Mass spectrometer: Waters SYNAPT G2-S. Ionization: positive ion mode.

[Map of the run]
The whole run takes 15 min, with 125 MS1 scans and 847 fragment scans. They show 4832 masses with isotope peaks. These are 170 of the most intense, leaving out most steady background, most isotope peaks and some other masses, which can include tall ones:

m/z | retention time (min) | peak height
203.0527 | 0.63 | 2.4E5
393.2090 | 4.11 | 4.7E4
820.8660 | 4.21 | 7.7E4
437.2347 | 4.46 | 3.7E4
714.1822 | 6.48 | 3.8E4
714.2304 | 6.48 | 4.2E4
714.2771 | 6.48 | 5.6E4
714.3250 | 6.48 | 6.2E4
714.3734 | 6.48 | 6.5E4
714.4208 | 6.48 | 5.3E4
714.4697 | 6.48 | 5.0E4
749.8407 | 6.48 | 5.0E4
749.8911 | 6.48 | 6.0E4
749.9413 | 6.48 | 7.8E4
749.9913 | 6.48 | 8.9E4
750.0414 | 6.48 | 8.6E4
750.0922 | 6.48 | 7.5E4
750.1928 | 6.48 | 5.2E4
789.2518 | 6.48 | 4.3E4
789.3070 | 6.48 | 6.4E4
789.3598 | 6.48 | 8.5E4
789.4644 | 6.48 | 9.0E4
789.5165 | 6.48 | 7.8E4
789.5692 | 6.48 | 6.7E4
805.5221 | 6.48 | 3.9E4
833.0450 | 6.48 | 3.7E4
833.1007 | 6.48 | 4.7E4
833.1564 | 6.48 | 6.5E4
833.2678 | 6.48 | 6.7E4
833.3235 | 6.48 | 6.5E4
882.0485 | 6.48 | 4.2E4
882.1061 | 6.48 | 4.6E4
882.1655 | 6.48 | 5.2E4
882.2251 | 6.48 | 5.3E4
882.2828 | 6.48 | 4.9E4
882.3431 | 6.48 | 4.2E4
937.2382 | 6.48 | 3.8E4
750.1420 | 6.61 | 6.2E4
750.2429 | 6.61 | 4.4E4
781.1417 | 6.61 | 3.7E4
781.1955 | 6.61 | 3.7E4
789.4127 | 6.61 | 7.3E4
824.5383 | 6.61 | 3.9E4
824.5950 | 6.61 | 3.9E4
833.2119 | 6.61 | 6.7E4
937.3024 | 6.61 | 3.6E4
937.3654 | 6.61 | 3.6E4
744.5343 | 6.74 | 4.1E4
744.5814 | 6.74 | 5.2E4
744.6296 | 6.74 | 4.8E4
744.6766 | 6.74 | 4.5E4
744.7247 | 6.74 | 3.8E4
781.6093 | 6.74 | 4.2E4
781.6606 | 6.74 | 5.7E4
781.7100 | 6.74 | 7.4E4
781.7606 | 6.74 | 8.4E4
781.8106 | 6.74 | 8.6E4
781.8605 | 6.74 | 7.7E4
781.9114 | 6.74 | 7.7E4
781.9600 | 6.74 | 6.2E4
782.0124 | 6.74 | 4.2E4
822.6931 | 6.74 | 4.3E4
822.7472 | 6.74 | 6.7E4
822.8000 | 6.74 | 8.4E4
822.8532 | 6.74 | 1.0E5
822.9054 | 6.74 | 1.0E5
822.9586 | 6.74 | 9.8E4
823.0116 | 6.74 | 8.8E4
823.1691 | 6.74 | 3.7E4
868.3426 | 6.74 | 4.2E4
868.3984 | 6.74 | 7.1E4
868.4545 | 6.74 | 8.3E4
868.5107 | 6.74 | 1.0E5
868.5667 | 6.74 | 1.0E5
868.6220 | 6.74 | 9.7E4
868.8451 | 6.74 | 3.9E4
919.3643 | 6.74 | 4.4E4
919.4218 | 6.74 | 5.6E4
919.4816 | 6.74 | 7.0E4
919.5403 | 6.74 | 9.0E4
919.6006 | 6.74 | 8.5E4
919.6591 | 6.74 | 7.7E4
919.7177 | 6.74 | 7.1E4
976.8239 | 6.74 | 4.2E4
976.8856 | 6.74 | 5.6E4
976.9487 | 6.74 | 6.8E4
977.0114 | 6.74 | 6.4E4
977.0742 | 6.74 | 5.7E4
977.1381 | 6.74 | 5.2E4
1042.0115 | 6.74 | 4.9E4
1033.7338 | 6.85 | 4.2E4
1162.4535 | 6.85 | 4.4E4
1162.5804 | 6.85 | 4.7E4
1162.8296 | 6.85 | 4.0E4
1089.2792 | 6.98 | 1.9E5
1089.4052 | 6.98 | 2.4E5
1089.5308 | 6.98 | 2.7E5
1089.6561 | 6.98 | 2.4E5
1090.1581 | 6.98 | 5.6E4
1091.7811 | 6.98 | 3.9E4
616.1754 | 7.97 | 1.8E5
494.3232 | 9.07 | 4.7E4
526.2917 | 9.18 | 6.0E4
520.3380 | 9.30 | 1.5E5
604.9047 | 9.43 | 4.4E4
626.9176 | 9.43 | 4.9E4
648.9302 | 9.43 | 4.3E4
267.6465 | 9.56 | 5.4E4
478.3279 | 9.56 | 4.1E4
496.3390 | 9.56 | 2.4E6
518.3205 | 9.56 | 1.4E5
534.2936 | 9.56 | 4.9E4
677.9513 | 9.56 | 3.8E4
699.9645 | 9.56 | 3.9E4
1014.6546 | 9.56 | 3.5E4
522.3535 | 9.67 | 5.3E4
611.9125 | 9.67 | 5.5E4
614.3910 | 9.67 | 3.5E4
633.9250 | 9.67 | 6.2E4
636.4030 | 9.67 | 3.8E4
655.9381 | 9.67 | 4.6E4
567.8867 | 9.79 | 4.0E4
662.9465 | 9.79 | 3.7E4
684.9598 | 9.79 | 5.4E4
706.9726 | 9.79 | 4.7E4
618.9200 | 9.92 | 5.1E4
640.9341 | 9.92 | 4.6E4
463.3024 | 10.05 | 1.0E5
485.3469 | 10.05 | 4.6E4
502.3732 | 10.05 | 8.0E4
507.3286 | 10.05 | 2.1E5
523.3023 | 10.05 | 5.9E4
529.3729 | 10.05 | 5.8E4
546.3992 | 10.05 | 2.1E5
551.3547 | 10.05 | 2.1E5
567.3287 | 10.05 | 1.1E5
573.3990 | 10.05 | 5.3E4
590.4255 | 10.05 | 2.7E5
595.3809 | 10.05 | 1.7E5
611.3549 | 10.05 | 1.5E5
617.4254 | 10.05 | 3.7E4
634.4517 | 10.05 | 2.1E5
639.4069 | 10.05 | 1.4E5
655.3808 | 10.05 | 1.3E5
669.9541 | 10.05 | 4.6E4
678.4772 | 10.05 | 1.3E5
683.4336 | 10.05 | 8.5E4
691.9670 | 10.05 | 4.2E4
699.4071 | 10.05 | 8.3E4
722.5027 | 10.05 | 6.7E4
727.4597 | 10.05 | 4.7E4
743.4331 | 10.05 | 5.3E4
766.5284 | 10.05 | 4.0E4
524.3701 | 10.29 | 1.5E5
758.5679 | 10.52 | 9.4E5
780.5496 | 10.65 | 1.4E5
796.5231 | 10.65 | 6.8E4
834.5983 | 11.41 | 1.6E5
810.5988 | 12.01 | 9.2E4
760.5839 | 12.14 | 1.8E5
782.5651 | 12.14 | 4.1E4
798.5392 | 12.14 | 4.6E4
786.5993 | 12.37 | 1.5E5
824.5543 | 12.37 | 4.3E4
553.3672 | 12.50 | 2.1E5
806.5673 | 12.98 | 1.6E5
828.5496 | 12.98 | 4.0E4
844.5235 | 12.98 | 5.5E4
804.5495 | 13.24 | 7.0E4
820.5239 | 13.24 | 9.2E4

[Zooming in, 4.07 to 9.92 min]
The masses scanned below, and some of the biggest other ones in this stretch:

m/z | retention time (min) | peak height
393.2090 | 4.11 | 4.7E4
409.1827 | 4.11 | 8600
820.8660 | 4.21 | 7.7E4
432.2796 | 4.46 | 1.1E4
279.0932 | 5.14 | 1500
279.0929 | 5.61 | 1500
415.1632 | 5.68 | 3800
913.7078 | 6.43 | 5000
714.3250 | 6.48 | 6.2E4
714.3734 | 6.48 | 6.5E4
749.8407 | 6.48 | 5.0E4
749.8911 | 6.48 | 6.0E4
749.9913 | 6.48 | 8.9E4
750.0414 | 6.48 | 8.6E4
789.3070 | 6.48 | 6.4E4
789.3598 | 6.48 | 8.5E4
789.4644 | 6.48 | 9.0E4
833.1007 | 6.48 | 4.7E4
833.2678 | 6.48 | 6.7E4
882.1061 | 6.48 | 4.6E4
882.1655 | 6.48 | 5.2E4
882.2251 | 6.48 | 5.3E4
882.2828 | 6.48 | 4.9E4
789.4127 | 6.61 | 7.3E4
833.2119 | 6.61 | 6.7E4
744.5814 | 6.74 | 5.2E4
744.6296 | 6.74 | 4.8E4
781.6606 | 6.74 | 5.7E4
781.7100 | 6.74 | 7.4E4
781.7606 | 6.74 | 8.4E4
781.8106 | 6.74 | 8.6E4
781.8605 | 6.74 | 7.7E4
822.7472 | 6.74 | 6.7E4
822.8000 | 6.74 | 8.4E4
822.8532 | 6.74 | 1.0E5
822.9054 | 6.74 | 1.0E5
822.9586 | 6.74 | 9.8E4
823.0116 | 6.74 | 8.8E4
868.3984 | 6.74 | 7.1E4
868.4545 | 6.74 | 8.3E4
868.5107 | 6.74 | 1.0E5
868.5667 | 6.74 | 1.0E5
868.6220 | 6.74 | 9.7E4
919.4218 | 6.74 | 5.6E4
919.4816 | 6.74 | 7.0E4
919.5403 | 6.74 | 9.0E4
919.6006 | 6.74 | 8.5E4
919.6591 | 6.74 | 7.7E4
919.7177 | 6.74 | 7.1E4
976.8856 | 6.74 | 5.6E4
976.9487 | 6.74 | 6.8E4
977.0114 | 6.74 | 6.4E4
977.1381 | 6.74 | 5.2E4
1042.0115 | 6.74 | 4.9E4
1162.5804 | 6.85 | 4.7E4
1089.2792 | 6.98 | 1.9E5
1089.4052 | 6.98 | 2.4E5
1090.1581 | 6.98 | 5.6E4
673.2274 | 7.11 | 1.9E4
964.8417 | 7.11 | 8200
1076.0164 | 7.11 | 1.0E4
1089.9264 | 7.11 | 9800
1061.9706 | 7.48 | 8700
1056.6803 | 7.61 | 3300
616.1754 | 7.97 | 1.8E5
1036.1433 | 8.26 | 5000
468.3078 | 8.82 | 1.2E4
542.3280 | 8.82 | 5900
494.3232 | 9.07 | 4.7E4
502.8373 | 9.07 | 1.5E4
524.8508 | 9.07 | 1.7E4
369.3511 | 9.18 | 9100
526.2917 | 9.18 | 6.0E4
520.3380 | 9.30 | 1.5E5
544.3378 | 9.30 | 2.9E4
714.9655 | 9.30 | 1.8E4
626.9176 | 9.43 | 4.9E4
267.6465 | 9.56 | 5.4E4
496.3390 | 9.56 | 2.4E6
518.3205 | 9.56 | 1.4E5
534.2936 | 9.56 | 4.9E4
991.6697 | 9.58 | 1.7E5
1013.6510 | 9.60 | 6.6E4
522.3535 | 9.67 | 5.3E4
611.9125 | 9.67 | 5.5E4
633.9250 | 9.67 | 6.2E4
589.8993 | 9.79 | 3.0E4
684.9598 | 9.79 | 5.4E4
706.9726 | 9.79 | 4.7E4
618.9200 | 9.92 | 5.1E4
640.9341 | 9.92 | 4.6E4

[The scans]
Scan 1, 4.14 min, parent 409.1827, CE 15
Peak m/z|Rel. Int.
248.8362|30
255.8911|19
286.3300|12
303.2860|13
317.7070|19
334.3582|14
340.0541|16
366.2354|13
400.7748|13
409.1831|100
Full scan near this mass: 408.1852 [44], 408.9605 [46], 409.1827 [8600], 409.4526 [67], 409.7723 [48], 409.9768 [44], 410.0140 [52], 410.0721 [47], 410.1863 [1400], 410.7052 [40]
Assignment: Composition C19H30NaO8+; not identified further. This scan alone may not settle the call. Much of the strong signal is not assigned to this ion.

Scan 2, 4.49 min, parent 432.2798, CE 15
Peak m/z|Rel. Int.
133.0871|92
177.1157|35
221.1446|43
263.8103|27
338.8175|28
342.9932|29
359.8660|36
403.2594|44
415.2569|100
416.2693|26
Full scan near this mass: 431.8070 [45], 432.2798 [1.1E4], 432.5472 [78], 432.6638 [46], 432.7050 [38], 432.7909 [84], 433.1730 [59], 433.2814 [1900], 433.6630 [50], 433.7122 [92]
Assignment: Ion formula probably C18H42NO10+. This spectrum alone may not be enough to confirm it. Much of the strong signal is not assigned to this ion.

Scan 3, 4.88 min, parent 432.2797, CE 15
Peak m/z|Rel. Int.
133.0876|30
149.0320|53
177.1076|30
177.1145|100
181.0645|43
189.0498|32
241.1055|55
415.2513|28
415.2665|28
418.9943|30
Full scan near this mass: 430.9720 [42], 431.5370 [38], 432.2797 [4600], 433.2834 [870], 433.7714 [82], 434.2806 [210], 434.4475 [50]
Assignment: Ion formula probably C18H42NO10+. This spectrum alone may not be enough to confirm it.
Assigned peaks: 415.2513: C18H39O10+ (loss of NH3) | 181.0645: C13H9O+

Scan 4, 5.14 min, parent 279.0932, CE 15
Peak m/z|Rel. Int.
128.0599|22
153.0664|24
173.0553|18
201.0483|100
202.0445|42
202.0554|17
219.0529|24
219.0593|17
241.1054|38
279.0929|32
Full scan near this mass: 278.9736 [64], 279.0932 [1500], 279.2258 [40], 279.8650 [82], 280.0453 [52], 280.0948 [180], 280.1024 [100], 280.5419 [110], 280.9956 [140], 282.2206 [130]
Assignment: Tentatively Triphenylphosphine oxide, O=P(c1ccccc1)(c1ccccc1)c1ccccc1 (C18H15OP, [M+H]+). Much of the strong signal is not assigned to this ion.

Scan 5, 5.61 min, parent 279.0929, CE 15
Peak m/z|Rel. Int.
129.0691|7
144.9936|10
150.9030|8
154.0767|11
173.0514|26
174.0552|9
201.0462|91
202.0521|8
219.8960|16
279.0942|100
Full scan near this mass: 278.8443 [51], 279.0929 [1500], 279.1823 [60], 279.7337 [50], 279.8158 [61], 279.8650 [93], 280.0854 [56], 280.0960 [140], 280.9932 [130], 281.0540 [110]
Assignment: Tentatively Triphenylphosphine oxide, O=P(c1ccccc1)(c1ccccc1)c1ccccc1 (C18H15OP, [M+H]+).
Candidates for C18H15OP [M+H]+, with the chance of each: Triphenylphosphine oxide, O=P(c1ccccc1)(c1ccccc1)c1ccccc1, p=0.64 | other, p=0.36
Assigned peaks: 279.0942: C18H16OP+ (precursor) | 201.0462: C12H10OP+ (loss of C6H6)

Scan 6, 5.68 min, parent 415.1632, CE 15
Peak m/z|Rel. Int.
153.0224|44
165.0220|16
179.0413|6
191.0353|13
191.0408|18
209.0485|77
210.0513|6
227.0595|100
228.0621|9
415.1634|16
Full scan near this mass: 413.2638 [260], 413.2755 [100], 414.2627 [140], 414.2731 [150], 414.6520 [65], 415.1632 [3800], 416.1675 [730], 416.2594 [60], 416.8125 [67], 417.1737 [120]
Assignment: Reads as metal adduct ion.

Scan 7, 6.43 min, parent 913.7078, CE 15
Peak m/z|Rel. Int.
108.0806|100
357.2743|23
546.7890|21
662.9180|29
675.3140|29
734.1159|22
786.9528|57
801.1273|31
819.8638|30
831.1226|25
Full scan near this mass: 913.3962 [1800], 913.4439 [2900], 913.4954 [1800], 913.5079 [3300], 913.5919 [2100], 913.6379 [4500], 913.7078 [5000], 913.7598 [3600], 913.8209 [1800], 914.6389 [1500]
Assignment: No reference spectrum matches. No confident formula. The spectrum may be mixed.

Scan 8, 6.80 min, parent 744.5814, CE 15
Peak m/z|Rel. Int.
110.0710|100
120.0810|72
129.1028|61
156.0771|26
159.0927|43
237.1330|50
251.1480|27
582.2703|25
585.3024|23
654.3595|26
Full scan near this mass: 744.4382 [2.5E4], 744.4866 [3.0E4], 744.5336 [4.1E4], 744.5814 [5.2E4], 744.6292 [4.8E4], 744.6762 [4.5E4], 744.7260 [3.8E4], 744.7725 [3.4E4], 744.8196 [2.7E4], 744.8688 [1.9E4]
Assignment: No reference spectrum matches. No confident formula. Low-mass fragments fit 120.0810 C8H10N+. Often a marker: 120.0810 (phenylalanine immonium); isomers are possible. The spectrum may be mixed.

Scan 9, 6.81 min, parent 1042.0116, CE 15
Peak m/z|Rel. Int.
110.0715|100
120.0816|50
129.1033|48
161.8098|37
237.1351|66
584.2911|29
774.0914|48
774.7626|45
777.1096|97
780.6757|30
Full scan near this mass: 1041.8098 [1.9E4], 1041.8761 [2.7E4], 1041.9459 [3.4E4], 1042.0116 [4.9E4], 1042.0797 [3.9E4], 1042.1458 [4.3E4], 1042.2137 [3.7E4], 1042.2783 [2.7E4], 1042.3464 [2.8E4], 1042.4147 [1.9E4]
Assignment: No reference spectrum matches. No confident formula. Low-mass fragments fit 129.1033 C6H13N2O+, 120.0816 C8H10N+. Often a marker: 120.0816 (phenylalanine immonium); isomers are possible. The spectrum may be mixed.

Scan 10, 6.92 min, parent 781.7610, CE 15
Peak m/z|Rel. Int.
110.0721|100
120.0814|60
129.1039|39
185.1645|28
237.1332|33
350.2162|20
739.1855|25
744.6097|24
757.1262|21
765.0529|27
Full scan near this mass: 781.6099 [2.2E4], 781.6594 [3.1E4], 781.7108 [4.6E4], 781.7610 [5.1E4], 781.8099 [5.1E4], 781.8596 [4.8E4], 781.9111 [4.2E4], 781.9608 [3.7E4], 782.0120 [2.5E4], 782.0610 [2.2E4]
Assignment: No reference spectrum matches. No confident formula. Low-mass fragments fit 120.0814 C8H10N+. Often a marker: 120.0814 (phenylalanine immonium); isomers are possible. The spectrum may be mixed.

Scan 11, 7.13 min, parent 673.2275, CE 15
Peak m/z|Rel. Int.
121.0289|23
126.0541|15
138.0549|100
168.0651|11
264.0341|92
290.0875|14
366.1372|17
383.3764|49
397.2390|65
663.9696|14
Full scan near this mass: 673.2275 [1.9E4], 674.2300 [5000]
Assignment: Ion formula probably C25H41N2O19+. Likely class: Organooxygen compounds.
Assigned peaks: 290.0875: C11H16NO8+ | 264.0341: C8H10NO9+ | 168.0651: C8H10NO3+ | 138.0549: C7H8NO2+ | 126.0541: C6H8NO2+ | 121.0289: C7H5O2+

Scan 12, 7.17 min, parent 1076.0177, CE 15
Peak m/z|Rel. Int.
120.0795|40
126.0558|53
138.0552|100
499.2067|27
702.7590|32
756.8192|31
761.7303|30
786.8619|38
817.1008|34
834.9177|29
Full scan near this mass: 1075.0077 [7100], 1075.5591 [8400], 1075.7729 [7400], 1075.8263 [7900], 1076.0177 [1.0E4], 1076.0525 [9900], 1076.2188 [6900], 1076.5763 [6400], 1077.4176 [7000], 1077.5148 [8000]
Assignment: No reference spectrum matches. No confident formula. The spectrum may be mixed.

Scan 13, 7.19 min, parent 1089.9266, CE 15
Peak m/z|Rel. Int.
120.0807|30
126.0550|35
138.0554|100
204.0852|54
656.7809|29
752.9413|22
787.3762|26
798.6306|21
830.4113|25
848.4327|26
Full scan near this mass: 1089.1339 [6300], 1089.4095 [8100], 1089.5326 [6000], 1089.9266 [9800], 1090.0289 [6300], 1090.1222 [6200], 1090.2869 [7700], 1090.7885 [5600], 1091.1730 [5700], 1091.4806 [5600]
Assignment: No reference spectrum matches. No confident formula. Low-mass fragments fit 120.0807 C8H10N+. Often a marker: 120.0807 (phenylalanine immonium); isomers are possible. The spectrum may be mixed.

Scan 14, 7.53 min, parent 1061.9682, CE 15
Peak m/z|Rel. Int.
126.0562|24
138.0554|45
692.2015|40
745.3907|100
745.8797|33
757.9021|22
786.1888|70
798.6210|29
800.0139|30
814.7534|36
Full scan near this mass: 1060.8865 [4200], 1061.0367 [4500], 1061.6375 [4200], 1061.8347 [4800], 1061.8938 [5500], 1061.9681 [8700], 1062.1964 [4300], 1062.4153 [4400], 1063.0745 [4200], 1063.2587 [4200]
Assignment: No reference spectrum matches. No confident formula. Low-mass fragments fit 126.0562 C6H8NO2+. The spectrum may be mixed.

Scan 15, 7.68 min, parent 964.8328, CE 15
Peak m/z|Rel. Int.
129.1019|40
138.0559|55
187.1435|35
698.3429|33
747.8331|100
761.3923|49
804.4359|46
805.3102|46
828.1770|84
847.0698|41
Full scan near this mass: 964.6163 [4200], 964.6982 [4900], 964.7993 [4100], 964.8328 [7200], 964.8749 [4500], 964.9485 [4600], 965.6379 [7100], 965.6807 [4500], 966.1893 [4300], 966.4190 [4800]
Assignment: Ion formula probably C62H110NO6+. Much of the strong signal is not assigned to this ion. The spectrum may be mixed.

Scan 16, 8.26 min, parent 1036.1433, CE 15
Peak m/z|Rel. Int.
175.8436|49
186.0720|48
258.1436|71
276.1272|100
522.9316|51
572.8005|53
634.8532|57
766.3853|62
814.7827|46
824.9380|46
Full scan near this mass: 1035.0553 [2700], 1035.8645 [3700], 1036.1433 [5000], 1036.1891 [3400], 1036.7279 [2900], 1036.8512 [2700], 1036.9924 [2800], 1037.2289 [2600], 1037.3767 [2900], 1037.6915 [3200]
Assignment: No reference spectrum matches. No confident formula. The spectrum may be mixed.

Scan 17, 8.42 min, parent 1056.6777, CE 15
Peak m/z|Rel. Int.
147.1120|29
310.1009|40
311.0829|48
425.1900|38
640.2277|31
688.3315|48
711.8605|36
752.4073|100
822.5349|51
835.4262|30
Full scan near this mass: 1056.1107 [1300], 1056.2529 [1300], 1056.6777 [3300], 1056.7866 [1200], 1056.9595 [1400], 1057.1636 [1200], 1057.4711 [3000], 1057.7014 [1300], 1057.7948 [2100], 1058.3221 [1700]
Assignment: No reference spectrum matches. No confident formula. Low-mass fragments fit 147.1120 C6H15N2O2+. The spectrum may be mixed.

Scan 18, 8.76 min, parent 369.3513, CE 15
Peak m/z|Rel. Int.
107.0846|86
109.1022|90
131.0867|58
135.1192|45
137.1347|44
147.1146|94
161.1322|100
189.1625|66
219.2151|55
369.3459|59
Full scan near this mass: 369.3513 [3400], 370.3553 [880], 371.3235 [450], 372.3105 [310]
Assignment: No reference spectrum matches. No confident formula. Low-mass fragments fit 109.1022 C8H13+.

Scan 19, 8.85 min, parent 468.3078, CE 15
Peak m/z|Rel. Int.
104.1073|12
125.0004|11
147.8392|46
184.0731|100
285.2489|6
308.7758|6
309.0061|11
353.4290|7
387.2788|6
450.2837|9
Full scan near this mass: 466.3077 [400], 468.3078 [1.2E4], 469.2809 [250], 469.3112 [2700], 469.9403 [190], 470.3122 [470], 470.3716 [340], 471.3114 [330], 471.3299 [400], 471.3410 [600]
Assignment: [M+H]+ of LPC 14:0, C22H46NO7P (rule-based lipid annotation). The spectrum gives chain length, not branching or attachment site.
Assigned peaks: 184.0731: C5H15NO4P+ | 125.0004: C2H6O4P+ | 104.1073: C5H14NO+

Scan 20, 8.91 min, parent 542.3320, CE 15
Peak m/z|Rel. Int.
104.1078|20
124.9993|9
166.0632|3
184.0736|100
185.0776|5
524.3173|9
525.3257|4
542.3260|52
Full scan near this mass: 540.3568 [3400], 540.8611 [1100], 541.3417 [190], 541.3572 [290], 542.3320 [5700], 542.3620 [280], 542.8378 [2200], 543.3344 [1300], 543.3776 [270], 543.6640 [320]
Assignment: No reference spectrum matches. Candidate ion formulas, none certain: C26H49NNaO9+ 0.10. Low-mass fragments fit 104.1078 C5H14NO+. Often a marker: 104.1078 (choline); isomers are possible.

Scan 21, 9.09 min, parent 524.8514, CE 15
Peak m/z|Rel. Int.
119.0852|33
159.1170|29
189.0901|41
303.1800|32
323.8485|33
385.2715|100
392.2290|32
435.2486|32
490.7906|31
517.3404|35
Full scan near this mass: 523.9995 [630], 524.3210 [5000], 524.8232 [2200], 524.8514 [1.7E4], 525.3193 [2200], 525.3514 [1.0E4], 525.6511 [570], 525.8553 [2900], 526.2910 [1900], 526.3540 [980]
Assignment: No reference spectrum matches. No confident formula. Low-mass fragments fit 159.1170 C12H15+. The spectrum may be mixed.

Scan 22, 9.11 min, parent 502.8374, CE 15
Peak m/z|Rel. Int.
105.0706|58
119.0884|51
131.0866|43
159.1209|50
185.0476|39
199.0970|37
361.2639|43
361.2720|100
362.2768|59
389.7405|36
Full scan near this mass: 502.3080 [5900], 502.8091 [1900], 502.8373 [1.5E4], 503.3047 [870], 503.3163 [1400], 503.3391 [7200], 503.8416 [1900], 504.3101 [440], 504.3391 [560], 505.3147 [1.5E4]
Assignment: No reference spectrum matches. No confident formula. Low-mass fragments fit 131.0866 C10H11+, 105.0706 C8H9+. The spectrum may be mixed.

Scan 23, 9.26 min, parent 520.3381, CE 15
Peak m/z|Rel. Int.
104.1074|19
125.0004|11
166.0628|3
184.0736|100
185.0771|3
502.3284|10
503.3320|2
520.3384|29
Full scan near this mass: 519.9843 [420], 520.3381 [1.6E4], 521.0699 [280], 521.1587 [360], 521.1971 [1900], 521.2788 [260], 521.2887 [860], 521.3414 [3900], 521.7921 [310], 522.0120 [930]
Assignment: [M+H]+ of LPC 18:2, C26H50NO7P (rule-based lipid annotation).
Assigned peaks: 520.3384: C26H51NO7P+ (precursor) | 502.3284: C26H49NO6P+ (loss of H2O) | 184.0736: C5H15NO4P+ | 125.0004: C2H6O4P+ | 104.1074: C5H14NO+

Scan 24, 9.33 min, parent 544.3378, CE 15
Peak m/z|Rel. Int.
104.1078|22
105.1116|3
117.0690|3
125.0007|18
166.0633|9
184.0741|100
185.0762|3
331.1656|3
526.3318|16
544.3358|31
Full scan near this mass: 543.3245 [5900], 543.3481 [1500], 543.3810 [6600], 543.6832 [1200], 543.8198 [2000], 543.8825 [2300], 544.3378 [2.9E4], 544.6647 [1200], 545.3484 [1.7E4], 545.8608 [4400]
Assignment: Fragments are those of a lysophosphatidylcholine. Mass fits LPC 20:4, C28H50NO7P, as [M+H]+. The chain is known only by its carbons and double bonds.
Assigned peaks: 544.3358: C28H51NO7P+ (precursor) | 526.3318: C28H49NO6P+ (loss of H2O) | 166.0633: C5H13NO3P+ | 125.0007: C2H6O4P+ | 104.1078: C5H14NO+

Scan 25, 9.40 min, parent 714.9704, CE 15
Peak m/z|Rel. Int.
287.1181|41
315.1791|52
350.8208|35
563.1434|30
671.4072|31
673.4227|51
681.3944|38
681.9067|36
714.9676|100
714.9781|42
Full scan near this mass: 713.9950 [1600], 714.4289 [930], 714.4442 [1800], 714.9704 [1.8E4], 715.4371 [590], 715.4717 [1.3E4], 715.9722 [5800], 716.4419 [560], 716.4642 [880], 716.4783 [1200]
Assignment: Reads as multiply charged ion. Another ion of the same compound would help confirm this. The spectrum may be mixed.

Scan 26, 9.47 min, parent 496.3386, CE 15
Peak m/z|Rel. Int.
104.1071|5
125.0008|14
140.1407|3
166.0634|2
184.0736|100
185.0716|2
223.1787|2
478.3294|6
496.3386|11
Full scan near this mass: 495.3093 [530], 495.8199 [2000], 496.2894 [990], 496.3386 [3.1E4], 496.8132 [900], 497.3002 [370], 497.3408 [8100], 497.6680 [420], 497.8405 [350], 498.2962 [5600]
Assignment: Lipid: LPC 16:0 (C24H50NO7P, [M+H]+).
Assigned peaks: 496.3386: C24H51NO7P+ (precursor) | 478.3294: C24H49NO6P+ (loss of H2O) | 184.0736: C5H15NO4P+ | 125.0008: C2H6O4P+ | 104.1071: C5H14NO+

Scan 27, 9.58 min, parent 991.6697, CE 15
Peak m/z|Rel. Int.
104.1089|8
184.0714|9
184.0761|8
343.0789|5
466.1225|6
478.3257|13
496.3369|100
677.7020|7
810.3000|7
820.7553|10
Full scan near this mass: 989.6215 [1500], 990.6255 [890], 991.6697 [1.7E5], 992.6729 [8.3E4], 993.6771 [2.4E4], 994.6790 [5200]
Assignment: Tentatively the lipid LPC 16:0 (C24H50NO7P, [2M+H]+). Another ion of the same compound would help confirm this.
Assigned peaks: 184.0761: C12H10NO+

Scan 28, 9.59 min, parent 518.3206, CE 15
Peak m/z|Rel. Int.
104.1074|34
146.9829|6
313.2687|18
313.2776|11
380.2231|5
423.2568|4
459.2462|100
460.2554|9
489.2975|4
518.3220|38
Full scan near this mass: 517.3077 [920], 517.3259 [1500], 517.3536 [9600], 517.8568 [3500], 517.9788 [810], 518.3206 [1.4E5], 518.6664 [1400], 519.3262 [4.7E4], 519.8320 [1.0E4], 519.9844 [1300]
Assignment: Elutes with scan 26, and the two masses fit one molecule, C24H50NO7P, as [M+H]+ there and [M+Na]+ here. Tentatively the lipid LPC 16:0 (C24H50NO7P, [M+Na]+).
Assigned peaks: 518.3220: C24H50NNaO7P+ (precursor) | 489.2975: C23H47NaO7P+ (loss of CH3N) | 459.2462: C21H41NaO7P+ (loss of C3H9N) | 380.2231: C17H35NO6P+ | 104.1074: C5H14NO+

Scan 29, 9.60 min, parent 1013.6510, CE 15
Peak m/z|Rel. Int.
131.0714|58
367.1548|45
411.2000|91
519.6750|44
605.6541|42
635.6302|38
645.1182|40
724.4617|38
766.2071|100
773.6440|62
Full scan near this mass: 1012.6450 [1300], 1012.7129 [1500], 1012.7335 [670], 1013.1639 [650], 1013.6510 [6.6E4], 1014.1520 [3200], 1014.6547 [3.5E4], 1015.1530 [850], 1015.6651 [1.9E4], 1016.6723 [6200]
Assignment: Ion formula probably C48H100N2NaO14P2+. Likely class: Glycerophospholipids. Another ion of the same compound would help confirm this.
Assigned peaks: 605.6541: C42H85O+

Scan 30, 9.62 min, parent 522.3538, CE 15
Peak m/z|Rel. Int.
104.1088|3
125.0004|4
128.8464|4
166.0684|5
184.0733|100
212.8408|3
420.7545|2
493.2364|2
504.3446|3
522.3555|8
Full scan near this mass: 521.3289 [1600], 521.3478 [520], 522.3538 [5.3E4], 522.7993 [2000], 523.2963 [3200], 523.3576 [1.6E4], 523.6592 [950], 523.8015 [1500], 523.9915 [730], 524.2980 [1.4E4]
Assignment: Composition C26H53NO7P+; not identified further. Likely class: Glycerophospholipids.
Assigned peaks: 522.3555: C26H53NO7P+ (precursor) | 184.0733: C5H15NO4P+

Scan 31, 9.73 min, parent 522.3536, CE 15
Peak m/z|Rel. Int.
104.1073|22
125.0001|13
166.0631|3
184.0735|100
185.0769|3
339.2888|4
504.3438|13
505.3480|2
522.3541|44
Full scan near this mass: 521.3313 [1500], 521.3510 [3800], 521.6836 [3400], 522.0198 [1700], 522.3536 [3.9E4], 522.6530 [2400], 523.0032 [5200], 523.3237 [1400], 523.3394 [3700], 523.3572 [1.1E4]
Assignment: lysophosphatidylcholine; LPC 18:1; C26H52NO7P; [M+H]+. The chain is known only by its carbons and double bonds.
Assigned peaks: 522.3541: C26H53NO7P+ (precursor) | 504.3438: C26H51NO6P+ (loss of H2O) | 184.0735: C5H15NO4P+ | 125.0001: C2H6O4P+ | 104.1073: C5H14NO+

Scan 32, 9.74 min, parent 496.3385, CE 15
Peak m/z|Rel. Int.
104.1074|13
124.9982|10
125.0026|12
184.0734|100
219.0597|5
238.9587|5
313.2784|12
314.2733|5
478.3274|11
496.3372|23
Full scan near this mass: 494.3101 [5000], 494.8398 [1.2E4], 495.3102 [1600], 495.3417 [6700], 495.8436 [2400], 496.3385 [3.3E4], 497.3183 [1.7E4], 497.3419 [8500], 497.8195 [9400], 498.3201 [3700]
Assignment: lysophosphatidylcholine; LPC 16:0; C24H50NO7P; [M+H]+. Branching and the place of the chain on the backbone are not determined.
Assigned peaks: 496.3372: C24H51NO7P+ (precursor) | 478.3274: C24H49NO6P+ (loss of H2O) | 184.0734: C5H15NO4P+ | 104.1074: C5H14NO+

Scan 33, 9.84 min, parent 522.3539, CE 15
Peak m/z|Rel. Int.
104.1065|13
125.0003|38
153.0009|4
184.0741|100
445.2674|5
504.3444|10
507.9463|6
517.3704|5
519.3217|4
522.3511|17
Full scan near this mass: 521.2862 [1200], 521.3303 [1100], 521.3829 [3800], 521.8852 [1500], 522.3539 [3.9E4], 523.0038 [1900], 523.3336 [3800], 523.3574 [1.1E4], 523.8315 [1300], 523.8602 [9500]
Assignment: Lipid: LPC 18:1 (C26H52NO7P, [M+H]+).
Assigned peaks: 522.3511: C26H53NO7P+ (precursor) | 504.3444: C26H51NO6P+ (loss of H2O) | 125.0003: C2H6O4P+ | 104.1065: C5H14NO+

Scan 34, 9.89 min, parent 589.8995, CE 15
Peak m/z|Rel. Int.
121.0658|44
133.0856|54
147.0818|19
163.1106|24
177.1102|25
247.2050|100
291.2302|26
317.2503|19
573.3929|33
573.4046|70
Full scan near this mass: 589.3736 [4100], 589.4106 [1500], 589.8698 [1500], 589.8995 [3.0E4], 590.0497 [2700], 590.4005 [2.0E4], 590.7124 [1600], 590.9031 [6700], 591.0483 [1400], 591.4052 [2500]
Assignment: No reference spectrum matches. No confident formula. Low-mass fragments fit 121.0658 C8H9O+. The spectrum may be mixed.

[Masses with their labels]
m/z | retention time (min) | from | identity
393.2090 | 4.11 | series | likely a PEG-type polymer or detergent, in a series 44.026 Da apart in neutral mass
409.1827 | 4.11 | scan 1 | probably C19H30NaO8+ (the spectrum may be mixed)
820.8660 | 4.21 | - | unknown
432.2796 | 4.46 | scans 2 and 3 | tentatively C18H42NO10+ (the spectrum may be mixed)
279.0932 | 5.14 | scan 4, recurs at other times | tentatively Triphenylphosphine oxide, C18H15OP [M+H]+ (the spectrum may be mixed), usually a lab contaminant (perhaps background, or a peak's tail)
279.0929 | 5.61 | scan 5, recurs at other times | tentatively Triphenylphosphine oxide, C18H15OP [M+H]+, usually a lab contaminant (perhaps background, or a peak's tail)
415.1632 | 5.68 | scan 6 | probably a metal adduct ion
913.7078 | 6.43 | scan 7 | unknown
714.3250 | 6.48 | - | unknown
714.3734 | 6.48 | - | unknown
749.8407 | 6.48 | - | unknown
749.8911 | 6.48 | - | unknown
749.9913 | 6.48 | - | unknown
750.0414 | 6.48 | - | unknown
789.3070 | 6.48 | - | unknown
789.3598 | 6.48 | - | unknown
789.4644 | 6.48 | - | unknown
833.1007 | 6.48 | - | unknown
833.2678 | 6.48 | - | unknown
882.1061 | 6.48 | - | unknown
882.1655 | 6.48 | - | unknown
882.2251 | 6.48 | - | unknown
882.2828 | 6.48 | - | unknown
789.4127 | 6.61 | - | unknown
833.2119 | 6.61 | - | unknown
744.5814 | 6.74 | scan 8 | unknown
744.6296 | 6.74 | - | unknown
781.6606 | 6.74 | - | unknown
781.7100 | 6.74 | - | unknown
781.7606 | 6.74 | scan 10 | unknown
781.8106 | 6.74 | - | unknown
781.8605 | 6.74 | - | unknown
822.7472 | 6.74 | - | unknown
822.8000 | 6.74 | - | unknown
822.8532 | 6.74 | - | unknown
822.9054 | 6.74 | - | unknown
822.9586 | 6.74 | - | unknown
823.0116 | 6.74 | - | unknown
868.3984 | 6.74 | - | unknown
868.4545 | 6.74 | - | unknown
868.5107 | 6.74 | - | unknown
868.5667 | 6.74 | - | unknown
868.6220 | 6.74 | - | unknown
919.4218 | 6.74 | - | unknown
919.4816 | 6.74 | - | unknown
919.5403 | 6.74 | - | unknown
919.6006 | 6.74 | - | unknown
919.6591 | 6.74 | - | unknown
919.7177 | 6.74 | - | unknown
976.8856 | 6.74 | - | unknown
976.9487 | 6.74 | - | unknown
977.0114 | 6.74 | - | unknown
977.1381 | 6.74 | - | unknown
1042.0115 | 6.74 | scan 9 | unknown
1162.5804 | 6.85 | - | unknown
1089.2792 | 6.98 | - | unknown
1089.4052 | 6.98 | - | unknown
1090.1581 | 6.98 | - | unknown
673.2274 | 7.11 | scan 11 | tentatively C25H41N2O19+
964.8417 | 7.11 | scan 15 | tentatively C62H110NO6+ (the spectrum may be mixed)
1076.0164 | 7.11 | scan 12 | unknown
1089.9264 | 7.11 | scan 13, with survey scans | probably an isotope peak of 1089.2388
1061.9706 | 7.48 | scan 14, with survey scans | probably an isotope peak of 1061.2778
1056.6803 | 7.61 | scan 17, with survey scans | probably an isotope peak of 1055.1676
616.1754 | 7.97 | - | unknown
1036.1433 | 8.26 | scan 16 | unknown
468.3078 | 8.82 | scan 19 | LPC 14:0, C22H46NO7P [M+H]+
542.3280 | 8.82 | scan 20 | unknown
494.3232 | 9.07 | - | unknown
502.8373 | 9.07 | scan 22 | unknown
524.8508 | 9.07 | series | likely a PEG-type polymer or detergent, in a series 44.026 Da apart in neutral mass
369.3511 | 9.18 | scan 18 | unknown
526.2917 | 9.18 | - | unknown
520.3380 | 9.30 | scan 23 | LPC 18:2, C26H50NO7P [M+H]+
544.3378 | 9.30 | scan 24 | LPC 20:4, C28H50NO7P [M+H]+
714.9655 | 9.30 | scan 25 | probably a multiply charged ion, in a PEG-type series, so probably a contaminant
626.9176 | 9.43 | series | likely a PEG-type polymer or detergent, in a series 44.026 Da apart in neutral mass
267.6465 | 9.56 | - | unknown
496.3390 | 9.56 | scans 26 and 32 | LPC 16:0, C24H50NO7P [M+H]+
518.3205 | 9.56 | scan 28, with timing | probably [M+Na]+ of the molecule that gives 496.3390 (LPC 16:0)
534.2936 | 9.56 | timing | probably [M+K]+ of the molecule that gives 496.3390 (LPC 16:0)
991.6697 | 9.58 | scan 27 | tentatively LPC 16:0, C24H50NO7P [2M+H]+
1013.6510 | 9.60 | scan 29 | tentatively C48H100N2NaO14P2+
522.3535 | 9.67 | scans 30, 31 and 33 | LPC 18:1, C26H52NO7P [M+H]+
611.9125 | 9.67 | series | likely a PEG-type polymer or detergent, in a series 44.026 Da apart in neutral mass
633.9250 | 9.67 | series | likely a PEG-type polymer or detergent, in a series 44.026 Da apart in neutral mass
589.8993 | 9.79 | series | likely a PEG-type polymer or detergent, in a series 44.026 Da apart in neutral mass
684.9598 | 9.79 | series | likely a PEG-type polymer or detergent, in a series 44.026 Da apart in neutral mass
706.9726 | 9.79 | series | likely a PEG-type polymer or detergent, in a series 44.026 Da apart in neutral mass
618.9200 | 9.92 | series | likely a PEG-type polymer or detergent, in a series 44.026 Da apart in neutral mass
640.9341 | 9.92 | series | likely a PEG-type polymer or detergent, in a series 44.026 Da apart in neutral mass

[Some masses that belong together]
- At 9.56 min, 3 masses probably come from one molecule, LPC 16:0 (C24H50NO7P): 496.3390 [M+H]+, 518.3205 [M+Na]+ and 534.2936 [M+K]+.